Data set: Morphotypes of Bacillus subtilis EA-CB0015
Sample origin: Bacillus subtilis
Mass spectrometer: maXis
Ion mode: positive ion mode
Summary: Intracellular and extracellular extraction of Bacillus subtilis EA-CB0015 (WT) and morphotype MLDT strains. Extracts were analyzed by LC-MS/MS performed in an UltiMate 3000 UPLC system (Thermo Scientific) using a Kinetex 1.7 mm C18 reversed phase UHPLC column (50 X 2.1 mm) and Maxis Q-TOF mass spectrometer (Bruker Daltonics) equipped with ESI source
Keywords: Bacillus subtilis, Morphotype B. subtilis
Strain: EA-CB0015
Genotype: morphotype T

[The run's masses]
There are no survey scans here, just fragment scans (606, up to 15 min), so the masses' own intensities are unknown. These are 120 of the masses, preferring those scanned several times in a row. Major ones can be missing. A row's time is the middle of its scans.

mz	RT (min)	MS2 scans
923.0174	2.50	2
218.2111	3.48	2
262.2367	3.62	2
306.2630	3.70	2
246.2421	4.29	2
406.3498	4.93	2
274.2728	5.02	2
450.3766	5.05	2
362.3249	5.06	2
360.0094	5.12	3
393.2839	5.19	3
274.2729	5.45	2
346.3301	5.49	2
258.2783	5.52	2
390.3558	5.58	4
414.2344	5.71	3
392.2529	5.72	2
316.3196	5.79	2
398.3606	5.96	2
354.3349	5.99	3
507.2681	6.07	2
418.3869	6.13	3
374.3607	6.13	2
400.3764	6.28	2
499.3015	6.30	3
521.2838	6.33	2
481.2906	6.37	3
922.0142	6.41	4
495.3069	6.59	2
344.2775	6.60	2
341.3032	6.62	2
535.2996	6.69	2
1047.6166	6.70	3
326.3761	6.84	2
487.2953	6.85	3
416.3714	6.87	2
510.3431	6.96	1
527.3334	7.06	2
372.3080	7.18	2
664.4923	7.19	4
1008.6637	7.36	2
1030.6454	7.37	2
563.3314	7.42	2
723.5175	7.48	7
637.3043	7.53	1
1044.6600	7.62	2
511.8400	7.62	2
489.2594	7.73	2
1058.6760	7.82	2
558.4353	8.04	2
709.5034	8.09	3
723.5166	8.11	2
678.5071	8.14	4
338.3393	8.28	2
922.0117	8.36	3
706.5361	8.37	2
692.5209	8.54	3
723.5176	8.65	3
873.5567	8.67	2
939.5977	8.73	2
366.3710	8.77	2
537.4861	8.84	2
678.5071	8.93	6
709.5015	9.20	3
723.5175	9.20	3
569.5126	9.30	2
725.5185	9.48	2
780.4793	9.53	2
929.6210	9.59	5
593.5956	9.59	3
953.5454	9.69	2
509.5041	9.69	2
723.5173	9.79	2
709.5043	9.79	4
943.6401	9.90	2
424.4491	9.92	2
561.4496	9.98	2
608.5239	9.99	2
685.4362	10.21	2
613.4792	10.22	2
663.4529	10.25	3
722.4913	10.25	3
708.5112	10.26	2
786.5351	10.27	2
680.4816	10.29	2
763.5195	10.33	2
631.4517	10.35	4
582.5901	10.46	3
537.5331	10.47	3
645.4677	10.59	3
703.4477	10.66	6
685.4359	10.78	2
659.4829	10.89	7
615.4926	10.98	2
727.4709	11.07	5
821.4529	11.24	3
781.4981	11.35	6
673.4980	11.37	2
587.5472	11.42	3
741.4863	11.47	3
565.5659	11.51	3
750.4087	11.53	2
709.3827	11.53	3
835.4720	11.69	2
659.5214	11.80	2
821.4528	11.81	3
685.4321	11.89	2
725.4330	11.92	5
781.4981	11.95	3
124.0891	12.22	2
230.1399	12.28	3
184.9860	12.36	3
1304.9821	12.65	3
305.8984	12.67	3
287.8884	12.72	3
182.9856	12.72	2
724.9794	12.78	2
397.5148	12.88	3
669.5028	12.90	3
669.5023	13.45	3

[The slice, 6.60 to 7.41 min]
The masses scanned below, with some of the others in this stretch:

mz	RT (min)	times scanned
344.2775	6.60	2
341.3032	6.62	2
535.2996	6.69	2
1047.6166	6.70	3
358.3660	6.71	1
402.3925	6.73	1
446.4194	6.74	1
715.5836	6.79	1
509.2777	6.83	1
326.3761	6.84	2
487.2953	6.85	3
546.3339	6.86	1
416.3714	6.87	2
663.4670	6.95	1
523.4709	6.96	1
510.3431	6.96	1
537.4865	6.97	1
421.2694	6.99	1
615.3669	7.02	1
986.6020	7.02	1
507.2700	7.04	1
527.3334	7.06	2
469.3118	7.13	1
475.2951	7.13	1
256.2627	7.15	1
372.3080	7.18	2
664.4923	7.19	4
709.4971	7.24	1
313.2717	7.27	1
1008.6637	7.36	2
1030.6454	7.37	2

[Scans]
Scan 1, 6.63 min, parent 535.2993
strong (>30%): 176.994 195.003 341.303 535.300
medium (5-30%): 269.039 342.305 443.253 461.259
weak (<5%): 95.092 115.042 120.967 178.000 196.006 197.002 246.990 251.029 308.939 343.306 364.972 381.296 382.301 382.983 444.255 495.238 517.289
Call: Probably LPG 18:0, C24H49O9P, as [M+Na]+.
Peak assignments: 535.300: C24H49NaO9P+ precursor | 341.303: C21H41O3+ | 195.003: C3H9NaO6P+

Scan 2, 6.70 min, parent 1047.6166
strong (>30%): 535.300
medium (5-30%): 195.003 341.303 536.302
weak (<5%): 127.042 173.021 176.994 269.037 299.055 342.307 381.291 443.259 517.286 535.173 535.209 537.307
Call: Elutes with scan 1, and the two masses fit one molecule, C24H49O9P, as [M+Na]+ there and [2M+Na]+ here. So this ion is probably C48H98NaO18P2+.

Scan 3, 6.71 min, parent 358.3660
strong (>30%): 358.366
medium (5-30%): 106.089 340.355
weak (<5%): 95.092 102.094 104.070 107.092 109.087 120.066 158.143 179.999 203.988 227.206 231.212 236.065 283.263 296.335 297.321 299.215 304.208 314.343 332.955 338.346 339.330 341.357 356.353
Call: The ion is C22H48NO2+.

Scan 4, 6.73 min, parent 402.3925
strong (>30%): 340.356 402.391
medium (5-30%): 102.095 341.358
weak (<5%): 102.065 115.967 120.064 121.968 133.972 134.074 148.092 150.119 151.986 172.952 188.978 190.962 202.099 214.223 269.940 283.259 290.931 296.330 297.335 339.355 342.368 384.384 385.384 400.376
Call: Ranked ion formulas (unconfirmed): C24H52NO3+ 0.63. Top candidate: [M+H]+ of C24H51NO3.

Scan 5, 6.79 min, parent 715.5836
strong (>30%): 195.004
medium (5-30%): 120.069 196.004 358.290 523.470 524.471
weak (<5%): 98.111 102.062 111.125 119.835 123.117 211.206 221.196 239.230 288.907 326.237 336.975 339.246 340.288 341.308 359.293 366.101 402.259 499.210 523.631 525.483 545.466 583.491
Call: The ion is C40H79N2O8+. This scan alone may not settle the call.

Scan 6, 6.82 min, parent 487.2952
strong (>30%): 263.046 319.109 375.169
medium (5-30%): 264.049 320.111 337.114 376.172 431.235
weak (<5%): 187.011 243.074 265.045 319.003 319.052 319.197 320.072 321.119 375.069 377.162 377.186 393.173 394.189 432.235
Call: C29H44O4P+; most likely C29H43O4P as [M+H]+. No structure assigned. Likely class: Organic phosphoric acids and derivatives. This scan alone may not settle the call.
Possible structures for C29H43O4P [M+H]+ (probability): CC(C)(C)c1cc2c(c(C(C)(C)C)c1)OP(=O)(O)Oc1c(cc(C(C)(C)C)cc1C(C)(C)C)C2 0.43 | CC(C)(C)c1ccc2c(C(C)(C)C)c1Cc1c(C(C)(C)C)ccc(c1C(C)(C)C)OP(=O)(O)O2 0.03 | COP1(=O)Oc2c(cc(C(C)(C)C)cc2C(C)(C)C)-c2cc(C(C)(C)C)cc(C(C)(C)C)c2O1 0.03 | CC(C)(C)c1cc2c(c(C(C)(C)C)c1)Cc1c(cc(C(C)(C)C)cc1C(C)(C)C)OP(=O)(O)O2 0.03 | something else 0.48
Peak assignments: 431.235: C25H36O4P+ (C4H8 lost) | 319.109: C17H20O4P+ | 263.046: C13H12O4P+

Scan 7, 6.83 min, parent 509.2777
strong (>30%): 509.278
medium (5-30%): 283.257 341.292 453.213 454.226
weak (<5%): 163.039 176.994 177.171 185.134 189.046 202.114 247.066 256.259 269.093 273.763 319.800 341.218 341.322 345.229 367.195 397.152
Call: Appears at about the same time as scan 6, and the two masses fit one molecule, C29H43O4P, as [M+H]+ there and [M+Na]+ here. So this ion is probably C29H43NaO4P+.

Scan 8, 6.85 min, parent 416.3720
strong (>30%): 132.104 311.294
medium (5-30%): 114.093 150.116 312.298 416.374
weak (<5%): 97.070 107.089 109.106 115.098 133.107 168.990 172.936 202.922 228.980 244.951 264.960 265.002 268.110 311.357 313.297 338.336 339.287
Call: Tentatively CCCCCCCCCCCCCCCCCC(=O)OCCN(CCO)CCO or a related isomer (C24H49NO4, [M+H]+). Likely class: Fatty Acyls. This scan alone may not settle the call.
Peak assignments: 416.374: C24H50NO4+ precursor | 311.294: C20H39O2+ | 114.093: C6H12NO+

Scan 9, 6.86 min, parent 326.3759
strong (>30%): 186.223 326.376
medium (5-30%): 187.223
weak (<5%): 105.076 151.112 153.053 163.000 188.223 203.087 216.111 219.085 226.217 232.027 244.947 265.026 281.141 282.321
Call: Tentatively Didecyl-dimethylammonium, CCCCCCCCCC[N+](C)(C)CCCCCCCCCC or a related isomer (C22H48N, [M]+).
Possible structures for C22H48N [M]+ (probability): Didecyl-dimethylammonium, CCCCCCCCCC[N+](C)(C)CCCCCCCCCC 0.43 | something else 0.57
Peak assignments: 326.376: C22H48N+ precursor | 186.223: C12H28N+

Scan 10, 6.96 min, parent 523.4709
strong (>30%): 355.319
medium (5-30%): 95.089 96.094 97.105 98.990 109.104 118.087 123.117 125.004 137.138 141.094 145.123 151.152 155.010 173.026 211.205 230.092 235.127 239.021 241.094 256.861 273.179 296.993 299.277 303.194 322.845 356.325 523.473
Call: Ranked ion formulas (unconfirmed): C33H63O4+ 0.20. By mass alone: 123.117 C9H15+, 118.087 C5H12NO2+.

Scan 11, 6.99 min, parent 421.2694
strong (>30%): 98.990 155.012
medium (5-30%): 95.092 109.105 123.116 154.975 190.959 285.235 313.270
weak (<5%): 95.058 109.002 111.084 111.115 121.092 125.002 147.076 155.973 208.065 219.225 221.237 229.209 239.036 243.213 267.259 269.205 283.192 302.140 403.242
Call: Tentative composition C21H42O6P+.
Peak assignments: 155.012: C3H8O5P+ | 154.975: C2H4O6P+ | 123.116: C9H15+

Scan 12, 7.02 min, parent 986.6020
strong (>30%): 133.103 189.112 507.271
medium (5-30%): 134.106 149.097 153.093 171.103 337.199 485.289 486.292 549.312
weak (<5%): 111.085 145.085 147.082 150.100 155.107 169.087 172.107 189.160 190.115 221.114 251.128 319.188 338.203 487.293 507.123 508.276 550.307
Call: Likely CCCc1ccc(C2OC(C(O)CO)C3OC(c4ccc(CCC)cc4)OC(CCC)C3O2)cc1 (C29H40O6, [2M+NH4]+). Another ion of the same compound would help confirm this.
Peak assignments: 507.271: C38H35O+ | 337.199: C19H29O5+ | 189.112: C9H17O4+ | 171.103: C9H15O3+ | 149.097: C10H13O+

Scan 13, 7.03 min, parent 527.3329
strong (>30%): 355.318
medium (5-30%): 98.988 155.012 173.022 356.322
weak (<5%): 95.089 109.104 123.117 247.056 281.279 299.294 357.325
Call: Tentative composition C25H52O9P+. Another ion of the same compound would help confirm this.

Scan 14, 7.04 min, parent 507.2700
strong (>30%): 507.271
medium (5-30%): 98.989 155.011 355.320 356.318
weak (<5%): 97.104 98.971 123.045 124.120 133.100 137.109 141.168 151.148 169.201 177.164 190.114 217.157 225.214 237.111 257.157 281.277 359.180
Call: Elutes with scan 12, and together they fit one molecule, C29H40O6, as [2M+NH4]+ there and [M+Na]+ here. So this ion is probably C29H40NaO6+.

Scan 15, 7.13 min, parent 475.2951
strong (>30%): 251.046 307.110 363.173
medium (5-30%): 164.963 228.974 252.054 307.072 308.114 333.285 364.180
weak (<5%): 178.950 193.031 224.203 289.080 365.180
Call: C28H44O4P+; most likely C28H43O4P as [M+H]+. No structure assigned. Likely class: Organic phosphoric acids and derivatives.
Peak assignments: 363.173: C20H28O4P+ | 307.110: C16H20O4P+ | 251.046: C12H12O4P+

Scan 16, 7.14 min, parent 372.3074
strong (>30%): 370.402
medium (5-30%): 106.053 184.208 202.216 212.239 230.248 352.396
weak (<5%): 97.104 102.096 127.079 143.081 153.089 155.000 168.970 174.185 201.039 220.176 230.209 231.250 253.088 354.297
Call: Tentative composition C21H42NO4+. Much of the strong signal is not assigned to this ion.

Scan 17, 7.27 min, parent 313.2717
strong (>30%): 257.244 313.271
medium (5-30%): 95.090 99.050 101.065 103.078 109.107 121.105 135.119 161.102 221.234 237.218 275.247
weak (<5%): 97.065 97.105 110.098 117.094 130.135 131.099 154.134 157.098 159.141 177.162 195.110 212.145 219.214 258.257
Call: By mass alone: 130.135 C6H16N3+, 110.098 C7H12N+.

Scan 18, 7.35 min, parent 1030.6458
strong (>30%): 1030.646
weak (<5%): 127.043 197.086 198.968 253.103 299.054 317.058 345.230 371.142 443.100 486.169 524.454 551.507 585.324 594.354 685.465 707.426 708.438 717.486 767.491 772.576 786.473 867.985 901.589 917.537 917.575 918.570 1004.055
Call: C51H89N7NaO13+; most likely C51H89N7O13 as [M+Na]+. No structure assigned. This scan alone may not settle the call.
Possible structures for C51H89N7O13 [M+Na]+ (probability): Surfactin A, CC(C)CCCCCCCC1CC(=O)NC(CCC(=O)O)C(=O)NC(CC(C)C)C(=O)NC(CC(C)C)C(=O)NC(C(C)C)C(=O)NC(CC(=O)O)C(=O)NC(CC(C)C)C(=O)NC(CC(C)C)C(=O)O1 0.12 | CCC(C)CCCCCCC1CC(=O)NC(CCC(=O)O)C(=O)NC(CC(C)C)C(=O)NC(CC(C)C)C(=O)NC(C(C)C)C(=O)NC(CC(=O)O)C(=O)NC(CC(C)C)C(=O)NC(CC(C)C)C(=O)O1 0.03 | something else 0.85

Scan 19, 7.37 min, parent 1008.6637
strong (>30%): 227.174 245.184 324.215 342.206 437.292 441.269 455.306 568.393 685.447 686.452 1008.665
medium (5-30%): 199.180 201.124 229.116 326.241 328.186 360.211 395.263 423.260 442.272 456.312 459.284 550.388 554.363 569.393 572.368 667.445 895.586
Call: Elutes with scan 18, and the two masses fit one molecule, C51H89N7O13, as [M+Na]+ there and [M+H]+ here. [M+H]+ of C51H89N7O13; probably Surfactin A, CC(C)CCCCCCCC1CC(=O)NC(CCC(=O)O)C(=O)NC(CC(C)C)C(=O)NC(CC(C)C)C(=O)NC(C(C)C)C(=O)NC(CC(=O)O)C(=O)NC(CC(C)C)C(=O)NC(CC(C)C)C(=O)O1 or a near isomer. Likely class: Peptidomimetics.
Possible structures for C51H89N7O13 [M+H]+ (probability): Surfactin A, CC(C)CCCCCCCC1CC(=O)NC(CCC(=O)O)C(=O)NC(CC(C)C)C(=O)NC(CC(C)C)C(=O)NC(C(C)C)C(=O)NC(CC(=O)O)C(=O)NC(CC(C)C)C(=O)NC(CC(C)C)C(=O)O1 0.13 | CCC(C)CCCCCCC1CC(=O)NC(CCC(=O)O)C(=O)NC(CC(C)C)C(=O)NC(CC(C)C)C(=O)NC(C(C)C)C(=O)NC(CC(=O)O)C(=O)NC(CC(C)C)C(=O)NC(CC(C)C)C(=O)O1 0.07 | CCC(C)C1NC(=O)C(CC(C)C)NC(=O)C(CC(=O)O)NC(=O)C(C(C)C)NC(=O)C(CC(C)C)NC(=O)C(CC(C)C)NC(=O)C(CCC(=O)O)NC(=O)CC(CCCCCCCC(C)C)OC1=O 0.05 | something else 0.75
Peak assignments: 1008.665: C51H90N7O13+ precursor | 326.241: C12H32N5O5+ | 229.116: C5H17N4O6+ | 201.124: C9H17N2O3+ | 199.180: C11H23N2O+

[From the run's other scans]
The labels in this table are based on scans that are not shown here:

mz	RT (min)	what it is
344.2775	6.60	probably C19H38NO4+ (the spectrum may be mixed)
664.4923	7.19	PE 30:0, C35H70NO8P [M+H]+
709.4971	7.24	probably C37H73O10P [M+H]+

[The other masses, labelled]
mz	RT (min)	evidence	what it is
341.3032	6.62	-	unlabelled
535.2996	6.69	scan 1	likely LPG 18:0, C24H49O9P [M+Na]+
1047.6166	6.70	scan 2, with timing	probably [2M+Na]+ of the molecule that gives 535.2996 (likely LPG 18:0)
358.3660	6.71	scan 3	probably C22H48NO2+
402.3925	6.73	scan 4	unlabelled
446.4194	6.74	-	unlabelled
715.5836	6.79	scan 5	probably C40H79N2O8+
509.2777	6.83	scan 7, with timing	probably [M+Na]+ of the molecule that gives 487.2953 (C29H43O4P)
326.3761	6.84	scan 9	tentatively Didecyl-dimethylammonium or an isomer, C22H48N [M]+, usually a lab contaminant
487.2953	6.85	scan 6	probably C29H43O4P [M+H]+
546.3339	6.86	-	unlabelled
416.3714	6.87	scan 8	tentatively CCCCCCCCCCCCCCCCCC(=O)OCCN(CCO)CCO or an isomer, C24H49NO4 [M+H]+, usually a lab contaminant
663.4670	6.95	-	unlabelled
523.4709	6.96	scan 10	unlabelled
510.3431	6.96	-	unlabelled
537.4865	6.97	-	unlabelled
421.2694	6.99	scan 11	tentatively C21H42O6P+
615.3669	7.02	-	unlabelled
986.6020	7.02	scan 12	likely CCCc1ccc(C2OC(C(O)CO)C3OC(c4ccc(CCC)cc4)OC(CCC)C3O2)cc1, C29H40O6 [2M+NH4]+
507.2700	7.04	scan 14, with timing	probably [M+Na]+ of the molecule that gives 986.6020 (C29H40O6)
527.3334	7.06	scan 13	tentatively C25H52O9P+
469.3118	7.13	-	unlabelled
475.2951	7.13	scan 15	probably C28H43O4P [M+H]+
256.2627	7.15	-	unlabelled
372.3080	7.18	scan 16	tentatively C21H42NO4+ (the spectrum may be mixed)
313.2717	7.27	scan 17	unlabelled
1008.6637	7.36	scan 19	likely Surfactin A or an isomer, C51H89N7O13 [M+H]+
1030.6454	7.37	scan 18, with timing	probably [M+Na]+ of the molecule that gives 1008.6637 (likely Surfactin A or an isomer)

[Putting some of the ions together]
- At 6.69 min, 2 masses probably come from one molecule, likely LPG 18:0 (C24H49O9P): 535.2996 [M+Na]+ and 1047.6166 [2M+Na]+.
- At 6.85 min, 2 masses probably come from one molecule, C29H43O4P: 487.2953 [M+H]+ and 509.2777 [M+Na]+.
- At 7.02 min, 2 masses probably come from one molecule, likely CCCc1ccc(C2OC(C(O)CO)C3OC(c4ccc(CCC)cc4)OC(CCC)C3O2)cc1 (C29H40O6): 986.6020 [2M+NH4]+ and 507.2700 [M+Na]+.
- At 7.36 min, 2 masses probably come from one molecule, likely Surfactin A or an isomer (C51H89N7O13): 1008.6637 [M+H]+ and 1030.6454 [M+Na]+.